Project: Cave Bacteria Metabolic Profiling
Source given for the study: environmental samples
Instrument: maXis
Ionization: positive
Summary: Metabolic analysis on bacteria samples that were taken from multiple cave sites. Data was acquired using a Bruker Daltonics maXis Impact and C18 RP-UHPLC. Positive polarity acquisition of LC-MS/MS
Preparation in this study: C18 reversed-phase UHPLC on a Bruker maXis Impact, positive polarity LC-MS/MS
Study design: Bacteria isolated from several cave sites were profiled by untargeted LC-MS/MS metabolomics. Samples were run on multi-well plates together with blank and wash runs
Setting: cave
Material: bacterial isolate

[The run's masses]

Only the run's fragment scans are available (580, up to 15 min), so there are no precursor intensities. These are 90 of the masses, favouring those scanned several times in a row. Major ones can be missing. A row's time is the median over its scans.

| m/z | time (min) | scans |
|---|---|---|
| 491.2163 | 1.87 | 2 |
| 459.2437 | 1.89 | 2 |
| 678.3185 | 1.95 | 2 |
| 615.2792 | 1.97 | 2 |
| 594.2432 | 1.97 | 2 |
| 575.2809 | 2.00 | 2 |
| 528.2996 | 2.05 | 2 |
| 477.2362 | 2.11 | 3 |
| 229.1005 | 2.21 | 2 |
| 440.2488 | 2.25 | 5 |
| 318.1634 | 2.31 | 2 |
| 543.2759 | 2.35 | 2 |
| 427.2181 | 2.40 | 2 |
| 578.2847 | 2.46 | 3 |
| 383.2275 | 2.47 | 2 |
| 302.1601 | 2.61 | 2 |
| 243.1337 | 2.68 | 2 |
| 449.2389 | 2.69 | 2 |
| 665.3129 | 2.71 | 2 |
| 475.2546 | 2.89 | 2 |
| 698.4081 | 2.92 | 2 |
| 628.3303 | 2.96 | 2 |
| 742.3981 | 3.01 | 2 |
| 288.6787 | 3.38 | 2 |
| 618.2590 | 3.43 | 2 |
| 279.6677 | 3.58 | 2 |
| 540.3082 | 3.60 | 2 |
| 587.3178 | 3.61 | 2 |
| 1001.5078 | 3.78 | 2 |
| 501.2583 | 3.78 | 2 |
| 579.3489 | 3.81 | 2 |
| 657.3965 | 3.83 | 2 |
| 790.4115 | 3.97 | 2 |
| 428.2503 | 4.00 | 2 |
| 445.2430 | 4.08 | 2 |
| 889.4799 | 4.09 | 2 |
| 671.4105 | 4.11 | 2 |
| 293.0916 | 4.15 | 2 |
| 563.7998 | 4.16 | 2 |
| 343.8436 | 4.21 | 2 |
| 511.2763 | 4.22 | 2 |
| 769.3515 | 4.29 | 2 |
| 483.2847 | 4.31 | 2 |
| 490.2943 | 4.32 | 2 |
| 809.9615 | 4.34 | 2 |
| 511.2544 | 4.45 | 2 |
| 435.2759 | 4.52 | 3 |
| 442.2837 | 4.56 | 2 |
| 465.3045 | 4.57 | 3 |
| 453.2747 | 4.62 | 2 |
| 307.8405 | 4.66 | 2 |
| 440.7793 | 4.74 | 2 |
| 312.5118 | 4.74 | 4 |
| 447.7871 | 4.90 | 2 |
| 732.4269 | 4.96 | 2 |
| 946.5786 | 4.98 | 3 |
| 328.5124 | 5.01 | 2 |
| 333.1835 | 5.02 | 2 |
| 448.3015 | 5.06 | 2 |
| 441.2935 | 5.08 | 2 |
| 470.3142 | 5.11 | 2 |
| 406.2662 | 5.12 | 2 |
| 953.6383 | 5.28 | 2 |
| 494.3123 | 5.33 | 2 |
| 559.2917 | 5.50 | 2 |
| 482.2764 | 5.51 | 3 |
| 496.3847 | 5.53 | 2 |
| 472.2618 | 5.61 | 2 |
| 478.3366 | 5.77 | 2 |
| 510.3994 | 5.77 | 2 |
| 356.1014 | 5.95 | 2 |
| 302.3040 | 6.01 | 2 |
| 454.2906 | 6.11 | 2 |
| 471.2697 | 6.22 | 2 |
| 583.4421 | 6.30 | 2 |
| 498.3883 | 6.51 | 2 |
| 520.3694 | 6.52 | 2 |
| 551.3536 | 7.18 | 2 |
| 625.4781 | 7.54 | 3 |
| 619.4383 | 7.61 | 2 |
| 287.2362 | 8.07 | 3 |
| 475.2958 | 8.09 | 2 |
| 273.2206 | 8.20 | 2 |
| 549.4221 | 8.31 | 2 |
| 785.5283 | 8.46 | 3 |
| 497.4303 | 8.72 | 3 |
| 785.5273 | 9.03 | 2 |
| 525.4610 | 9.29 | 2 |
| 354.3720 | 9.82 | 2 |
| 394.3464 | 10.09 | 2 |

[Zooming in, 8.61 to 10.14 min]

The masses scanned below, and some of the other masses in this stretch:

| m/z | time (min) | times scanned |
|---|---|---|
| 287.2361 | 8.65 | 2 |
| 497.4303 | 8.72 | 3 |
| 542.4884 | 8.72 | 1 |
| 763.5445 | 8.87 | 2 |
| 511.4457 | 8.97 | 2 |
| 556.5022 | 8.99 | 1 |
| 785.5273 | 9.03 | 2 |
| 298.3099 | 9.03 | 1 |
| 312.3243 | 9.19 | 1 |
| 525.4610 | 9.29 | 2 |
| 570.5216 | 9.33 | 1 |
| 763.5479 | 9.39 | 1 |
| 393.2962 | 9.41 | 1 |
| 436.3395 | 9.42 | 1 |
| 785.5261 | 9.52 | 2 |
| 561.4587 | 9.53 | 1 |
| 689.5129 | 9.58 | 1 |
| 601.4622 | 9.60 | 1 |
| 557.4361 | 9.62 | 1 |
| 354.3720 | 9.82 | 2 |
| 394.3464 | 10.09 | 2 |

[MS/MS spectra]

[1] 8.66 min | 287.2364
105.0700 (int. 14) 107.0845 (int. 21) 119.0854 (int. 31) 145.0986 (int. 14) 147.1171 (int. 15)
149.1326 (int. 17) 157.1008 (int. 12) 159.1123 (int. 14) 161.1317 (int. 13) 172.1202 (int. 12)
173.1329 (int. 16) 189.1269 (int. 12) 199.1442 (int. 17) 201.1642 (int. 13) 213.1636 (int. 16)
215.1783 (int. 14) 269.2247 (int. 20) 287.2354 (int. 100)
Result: Composition C20H31O+; not identified further. Estimated probability 0.99.
Fragment ions:
- 105.0700 C8H9+
- 107.0845 C8H11+
- 119.0854 C9H11+
- 147.1171 C11H15+
- 149.1326 C11H17+
- 157.1008 C12H13+
- 161.1317 C12H17+
- 173.1329 C13H17+
- 189.1269 C13H17O+ (C7H14 lost)
- 201.1642 C15H21+ (C5H10O lost)
- 213.1636 C16H21+ (C4H10O lost)
- 215.1783 C16H23+ (C4H8O lost)
- 269.2247 C20H29+ (H2O lost)
- 287.2354 C20H31O+ (precursor)

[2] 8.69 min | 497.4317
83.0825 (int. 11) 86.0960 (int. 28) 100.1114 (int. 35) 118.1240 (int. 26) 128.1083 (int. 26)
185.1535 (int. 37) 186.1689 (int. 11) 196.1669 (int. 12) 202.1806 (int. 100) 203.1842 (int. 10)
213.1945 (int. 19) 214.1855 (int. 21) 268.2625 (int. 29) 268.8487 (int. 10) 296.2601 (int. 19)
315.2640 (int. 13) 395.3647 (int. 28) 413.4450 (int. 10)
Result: C29H57N2O4+; most likely C29H56N2O4 as [M+H]+. No structure assigned. Estimated probability 0.93.
Fragment ions:
- 86.0960 C5H12N+
- 100.1114 C6H14N+
- 118.1240 C6H16NO+
- 128.1083 C7H14NO+
- 185.1535 C11H21O2+
- 202.1806 C11H24NO2+
- 213.1945 C12H25N2O+
- 268.2625 C17H34NO+
- 296.2601 C18H34NO2+
- 315.2640 C17H35N2O3+
- 395.3647 C24H47N2O2+
- 413.4450 C26H57N2O+ (C3O3 lost)

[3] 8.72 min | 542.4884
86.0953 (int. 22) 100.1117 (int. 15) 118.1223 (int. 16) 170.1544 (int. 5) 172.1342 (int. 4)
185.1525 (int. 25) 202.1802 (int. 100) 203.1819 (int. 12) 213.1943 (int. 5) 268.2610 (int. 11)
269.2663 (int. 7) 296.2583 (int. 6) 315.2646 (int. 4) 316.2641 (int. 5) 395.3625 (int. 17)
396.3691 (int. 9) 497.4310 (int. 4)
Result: Fragments with one fitting formula: 118.1223 C6H16NO+, 100.1117 C6H14N+, 86.0953 C5H12N+. Possible markers: 86.0953 (leucine or isoleucine immonium). Formula candidates: C36H64NO2+ 0.26.

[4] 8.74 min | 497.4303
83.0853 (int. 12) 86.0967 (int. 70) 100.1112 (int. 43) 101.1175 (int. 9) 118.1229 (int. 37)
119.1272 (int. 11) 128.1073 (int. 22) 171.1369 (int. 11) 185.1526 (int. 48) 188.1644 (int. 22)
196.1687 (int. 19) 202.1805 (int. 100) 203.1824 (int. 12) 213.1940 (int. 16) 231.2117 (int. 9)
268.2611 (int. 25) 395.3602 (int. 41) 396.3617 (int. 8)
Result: C29H57N2O4+; most likely C29H56N2O4 as [M+H]+. No structure assigned. Estimated probability 0.95.
Fragment ions:
- 83.0853 C6H11+
- 86.0967 C5H12N+
- 100.1112 C6H14N+
- 118.1229 C6H16NO+
- 128.1073 C7H14NO+
- 171.1369 C10H19O2+
- 185.1526 C11H21O2+
- 188.1644 C10H22NO2+
- 196.1687 C12H22NO+
- 202.1805 C11H24NO2+
- 213.1940 C12H25N2O+
- 231.2117 C17H27+
- 268.2611 C17H34NO+
- 395.3602 C24H47N2O2+

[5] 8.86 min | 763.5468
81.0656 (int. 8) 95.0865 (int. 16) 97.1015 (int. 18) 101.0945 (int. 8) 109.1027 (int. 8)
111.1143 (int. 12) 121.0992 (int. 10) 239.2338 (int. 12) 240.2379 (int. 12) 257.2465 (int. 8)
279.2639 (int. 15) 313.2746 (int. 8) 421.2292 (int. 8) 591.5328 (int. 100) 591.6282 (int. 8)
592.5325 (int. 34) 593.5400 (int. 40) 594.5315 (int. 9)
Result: C41H80O10P+; most likely C41H79O10P as [M+H]+. No structure assigned. Estimated probability 0.91. Class: Glycerophospholipids.
Fragment ions:
- 95.0865 C7H11+
- 97.1015 C7H13+
- 101.0945 C6H13O+
- 109.1027 C8H13+
- 257.2465 C16H33O2+
- 313.2746 C19H37O3+

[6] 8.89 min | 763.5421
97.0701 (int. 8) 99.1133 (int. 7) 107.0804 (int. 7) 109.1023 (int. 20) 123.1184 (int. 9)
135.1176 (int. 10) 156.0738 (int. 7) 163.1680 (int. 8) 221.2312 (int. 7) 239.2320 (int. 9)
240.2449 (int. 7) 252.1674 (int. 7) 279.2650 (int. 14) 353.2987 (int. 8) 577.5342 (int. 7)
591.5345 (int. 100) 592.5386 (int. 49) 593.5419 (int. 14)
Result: C41H80O10P+; most likely C41H79O10P as [M+H]+. No structure assigned. Estimated probability 0.80. Class: Glycerophospholipids.
Fragment ions:
- 109.1023 C8H13+
- 123.1184 C9H15+
- 135.1176 C10H15+
- 577.5342 C34H74O4P+
- 591.5345 C38H71O4+

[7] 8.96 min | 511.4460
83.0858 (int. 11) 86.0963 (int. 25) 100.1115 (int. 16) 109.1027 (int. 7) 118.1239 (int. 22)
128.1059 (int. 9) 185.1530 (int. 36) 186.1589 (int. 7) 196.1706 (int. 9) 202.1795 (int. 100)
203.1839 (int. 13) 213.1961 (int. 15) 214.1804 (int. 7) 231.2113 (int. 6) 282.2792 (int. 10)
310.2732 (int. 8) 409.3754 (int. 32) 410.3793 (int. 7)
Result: Ion formula probably C30H59N2O4+. Estimated probability 0.51.
Fragment ions:
- 83.0858 C6H11+
- 86.0963 C5H12N+
- 100.1115 C6H14N+
- 109.1027 C8H13+
- 118.1239 C6H16NO+
- 128.1059 C7H14NO+
- 185.1530 C11H21O2+
- 196.1706 C12H22NO+
- 202.1795 C11H24NO2+
- 213.1961 C12H25N2O+
- 214.1804 C12H24NO2+
- 231.2113 C17H27+
- 282.2792 C18H36NO+
- 310.2732 C19H36NO2+
- 409.3754 C25H49N2O2+

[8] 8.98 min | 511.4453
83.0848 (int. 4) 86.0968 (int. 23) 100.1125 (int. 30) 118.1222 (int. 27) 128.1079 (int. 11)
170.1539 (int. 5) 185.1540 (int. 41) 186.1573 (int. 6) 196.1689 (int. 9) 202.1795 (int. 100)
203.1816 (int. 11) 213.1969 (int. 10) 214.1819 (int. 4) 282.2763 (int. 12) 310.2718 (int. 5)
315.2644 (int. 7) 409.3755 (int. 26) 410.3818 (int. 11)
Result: Ion formula probably C30H59N2O4+. Estimated probability 0.51.
Fragment ions:
- 83.0848 C6H11+
- 86.0968 C5H12N+
- 100.1125 C6H14N+
- 118.1222 C6H16NO+
- 128.1079 C7H14NO+
- 170.1539 C10H20NO+
- 185.1540 C11H21O2+
- 196.1689 C12H22NO+
- 202.1795 C11H24NO2+
- 213.1969 C12H25N2O+
- 214.1819 C12H24NO2+
- 282.2763 C18H36NO+
- 310.2718 C19H36NO2+
- 315.2644 C17H35N2O3+
- 409.3755 C25H49N2O2+
- 410.3818 C29H48N+

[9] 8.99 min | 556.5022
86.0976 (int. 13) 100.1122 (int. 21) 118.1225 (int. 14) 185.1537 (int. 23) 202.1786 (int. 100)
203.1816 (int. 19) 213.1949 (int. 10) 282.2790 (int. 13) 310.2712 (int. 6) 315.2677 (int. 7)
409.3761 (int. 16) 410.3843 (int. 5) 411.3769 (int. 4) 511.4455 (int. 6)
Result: Fragments with one fitting formula: 118.1225 C6H16NO+, 100.1122 C6H14N+, 86.0976 C5H12N+.

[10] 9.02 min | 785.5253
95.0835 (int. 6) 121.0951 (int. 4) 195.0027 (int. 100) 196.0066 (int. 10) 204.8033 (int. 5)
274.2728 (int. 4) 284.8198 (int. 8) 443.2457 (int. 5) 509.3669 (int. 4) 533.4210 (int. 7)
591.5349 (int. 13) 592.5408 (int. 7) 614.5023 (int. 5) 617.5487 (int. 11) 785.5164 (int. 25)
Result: Ion formula probably C41H79NaO10P+.
Fragment ions:
- 195.0027 C3H9NaO6P+
- 443.2457 C19H40O9P+

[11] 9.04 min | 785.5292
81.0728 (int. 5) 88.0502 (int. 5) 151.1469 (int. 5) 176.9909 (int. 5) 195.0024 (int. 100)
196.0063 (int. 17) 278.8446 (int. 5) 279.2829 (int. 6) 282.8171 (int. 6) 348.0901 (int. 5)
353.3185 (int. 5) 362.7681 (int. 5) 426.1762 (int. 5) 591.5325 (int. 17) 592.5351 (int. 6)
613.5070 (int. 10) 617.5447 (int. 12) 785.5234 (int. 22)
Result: C41H79NaO10P+; most likely C41H79O10P as [M+Na]+. No structure assigned. Estimated probability 0.86. Class: Glycerophospholipids.
Fragment ions:
- 195.0024 C3H9NaO6P+
- 785.5234 C41H79NaO10P+ (precursor)

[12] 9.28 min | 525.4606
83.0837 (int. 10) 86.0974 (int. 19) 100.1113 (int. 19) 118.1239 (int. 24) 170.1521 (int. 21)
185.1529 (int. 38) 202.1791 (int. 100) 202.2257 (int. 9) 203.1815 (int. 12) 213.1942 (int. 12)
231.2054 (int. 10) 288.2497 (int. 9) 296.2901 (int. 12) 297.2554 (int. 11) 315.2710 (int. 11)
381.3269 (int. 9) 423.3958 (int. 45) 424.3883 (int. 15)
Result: Fragments with one fitting formula: 118.1239 C6H16NO+, 100.1113 C6H14N+, 86.0974 C5H12N+, 83.0837 C6H11+. Possible markers: 86.0974 (leucine or isoleucine immonium). Formula candidates: C31H61N2O4+ 0.40.

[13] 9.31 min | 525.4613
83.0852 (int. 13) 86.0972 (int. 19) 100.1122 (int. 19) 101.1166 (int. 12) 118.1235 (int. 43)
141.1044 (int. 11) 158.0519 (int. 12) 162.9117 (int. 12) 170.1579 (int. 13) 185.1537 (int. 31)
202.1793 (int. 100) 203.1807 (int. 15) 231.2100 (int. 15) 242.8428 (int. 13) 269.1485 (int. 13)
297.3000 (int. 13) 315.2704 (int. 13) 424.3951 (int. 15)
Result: Fragments with one fitting formula: 118.1235 C6H16NO+, 100.1122 C6H14N+, 86.0972 C5H12N+, 83.0852 C6H11+. Possible markers: 86.0972 (leucine or isoleucine immonium).

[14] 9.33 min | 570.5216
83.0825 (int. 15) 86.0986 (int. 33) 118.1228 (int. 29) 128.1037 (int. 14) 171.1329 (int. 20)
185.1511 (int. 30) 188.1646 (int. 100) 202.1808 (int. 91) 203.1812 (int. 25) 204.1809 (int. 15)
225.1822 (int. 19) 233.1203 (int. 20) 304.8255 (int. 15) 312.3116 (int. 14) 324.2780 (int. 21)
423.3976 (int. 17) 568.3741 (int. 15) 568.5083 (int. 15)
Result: Fragments with one fitting formula: 118.1228 C6H16NO+.

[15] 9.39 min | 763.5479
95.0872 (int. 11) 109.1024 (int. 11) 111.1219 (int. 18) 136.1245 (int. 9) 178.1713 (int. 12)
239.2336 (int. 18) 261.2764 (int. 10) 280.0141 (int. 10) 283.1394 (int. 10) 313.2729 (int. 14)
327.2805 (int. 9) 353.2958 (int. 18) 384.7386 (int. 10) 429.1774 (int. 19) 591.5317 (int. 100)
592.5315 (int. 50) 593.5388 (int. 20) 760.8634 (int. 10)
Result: C41H80O10P+; most likely C41H79O10P as [M+H]+. No structure assigned. Estimated probability 0.75. Class: Glycerophospholipids.
Fragment ions:
- 95.0872 C7H11+
- 109.1024 C8H13+
- 313.2729 C19H37O3+

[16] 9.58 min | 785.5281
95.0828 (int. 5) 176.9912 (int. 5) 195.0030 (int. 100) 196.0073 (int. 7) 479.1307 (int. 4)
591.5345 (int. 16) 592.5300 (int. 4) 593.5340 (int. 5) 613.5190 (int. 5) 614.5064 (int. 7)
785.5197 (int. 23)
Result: Ion formula probably C41H79NaO10P+.
Fragment ions:
- 176.9912 C3H7NaO5P+
- 195.0030 C3H9NaO6P+

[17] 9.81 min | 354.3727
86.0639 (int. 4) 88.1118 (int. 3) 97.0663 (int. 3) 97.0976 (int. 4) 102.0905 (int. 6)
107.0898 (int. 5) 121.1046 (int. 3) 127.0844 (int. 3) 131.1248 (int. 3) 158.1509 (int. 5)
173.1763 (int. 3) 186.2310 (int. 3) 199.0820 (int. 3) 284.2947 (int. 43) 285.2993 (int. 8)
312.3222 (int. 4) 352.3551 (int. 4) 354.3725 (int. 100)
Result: C23H48NO+; most likely C23H47NO as [M+H]+. No structure assigned. Estimated probability 0.87. Class: Fatty Acyls.
Fragment ions:
- 88.1118 C5H14N+
- 97.0663 C6H9O+
- 102.0905 C5H12NO+
- 284.2947 C18H38NO+ (C5H10 lost)
- 354.3725 C23H48NO+ (precursor)
Candidates for C23H47NO [M+H]+, with the chance of each:
- amylamine-C18:0, CCCCCCCCCCCCCCCCCC(=O)NCCCCC (10%)
- N-(3-methylbutyl)octadecanamide, CCCCCCCCCCCCCCCCCC(=O)NCCC(C)C (5%)
- other (85%)

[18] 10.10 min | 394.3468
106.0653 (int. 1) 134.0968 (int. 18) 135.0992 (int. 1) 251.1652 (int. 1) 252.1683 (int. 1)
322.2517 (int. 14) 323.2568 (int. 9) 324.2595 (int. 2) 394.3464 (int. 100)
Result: [M+H]+ of C28H43N; best candidate, uncertain: DODPA, CC(C)(C)CC(C)(C)c1ccc(Nc2ccc(C(C)(C)CC(C)(C)C)cc2)cc1. Estimated probability 0.70. Class: Benzene and substituted derivatives.
Fragment ions:
- 106.0653 C7H8N+
- 134.0968 C9H12N+
- 322.2517 C23H32N+ (C5H12 lost)
- 394.3464 C28H44N+ (precursor)
Candidates for C28H43N [M+H]+, with the chance of each:
- DODPA, CC(C)(C)CC(C)(C)c1ccc(Nc2ccc(C(C)(C)CC(C)(C)C)cc2)cc1 (70%)
- CCCCCC(C)(C)c1ccc(Nc2ccc(C(C)(C)CCCCC)cc2)cc1 (12%)
- CCC(C)(C)C(C)(C)c1ccc(Nc2ccc(C(C)(C)C(C)(C)CC)cc2)cc1 (4%)
- other (14%)

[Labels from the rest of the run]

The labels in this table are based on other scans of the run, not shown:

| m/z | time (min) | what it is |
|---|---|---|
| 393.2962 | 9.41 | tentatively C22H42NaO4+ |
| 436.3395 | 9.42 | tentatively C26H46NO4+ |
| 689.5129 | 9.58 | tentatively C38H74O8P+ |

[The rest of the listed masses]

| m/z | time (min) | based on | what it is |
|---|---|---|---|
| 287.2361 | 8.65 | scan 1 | C20H31O+ |
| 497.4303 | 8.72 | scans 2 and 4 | probably C29H56N2O4 [M+H]+ |
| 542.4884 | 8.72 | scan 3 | unknown |
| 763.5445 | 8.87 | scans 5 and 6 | probably C41H79O10P [M+H]+ |
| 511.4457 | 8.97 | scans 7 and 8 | tentatively C30H59N2O4+ |
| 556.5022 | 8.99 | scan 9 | unknown |
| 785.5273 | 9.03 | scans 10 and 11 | probably C41H79O10P [M+Na]+ |
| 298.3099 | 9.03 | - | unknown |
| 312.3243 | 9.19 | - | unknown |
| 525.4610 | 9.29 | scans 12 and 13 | unknown |
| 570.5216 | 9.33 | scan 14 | unknown |
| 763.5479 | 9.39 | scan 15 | probably C41H79O10P [M+H]+ |
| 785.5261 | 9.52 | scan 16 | tentatively C41H79NaO10P+ |
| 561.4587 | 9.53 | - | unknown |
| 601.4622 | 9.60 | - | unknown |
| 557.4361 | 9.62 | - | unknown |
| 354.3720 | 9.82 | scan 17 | probably C23H47NO [M+H]+ |
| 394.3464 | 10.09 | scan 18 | tentatively DODPA, C28H43N [M+H]+, usually a lab contaminant |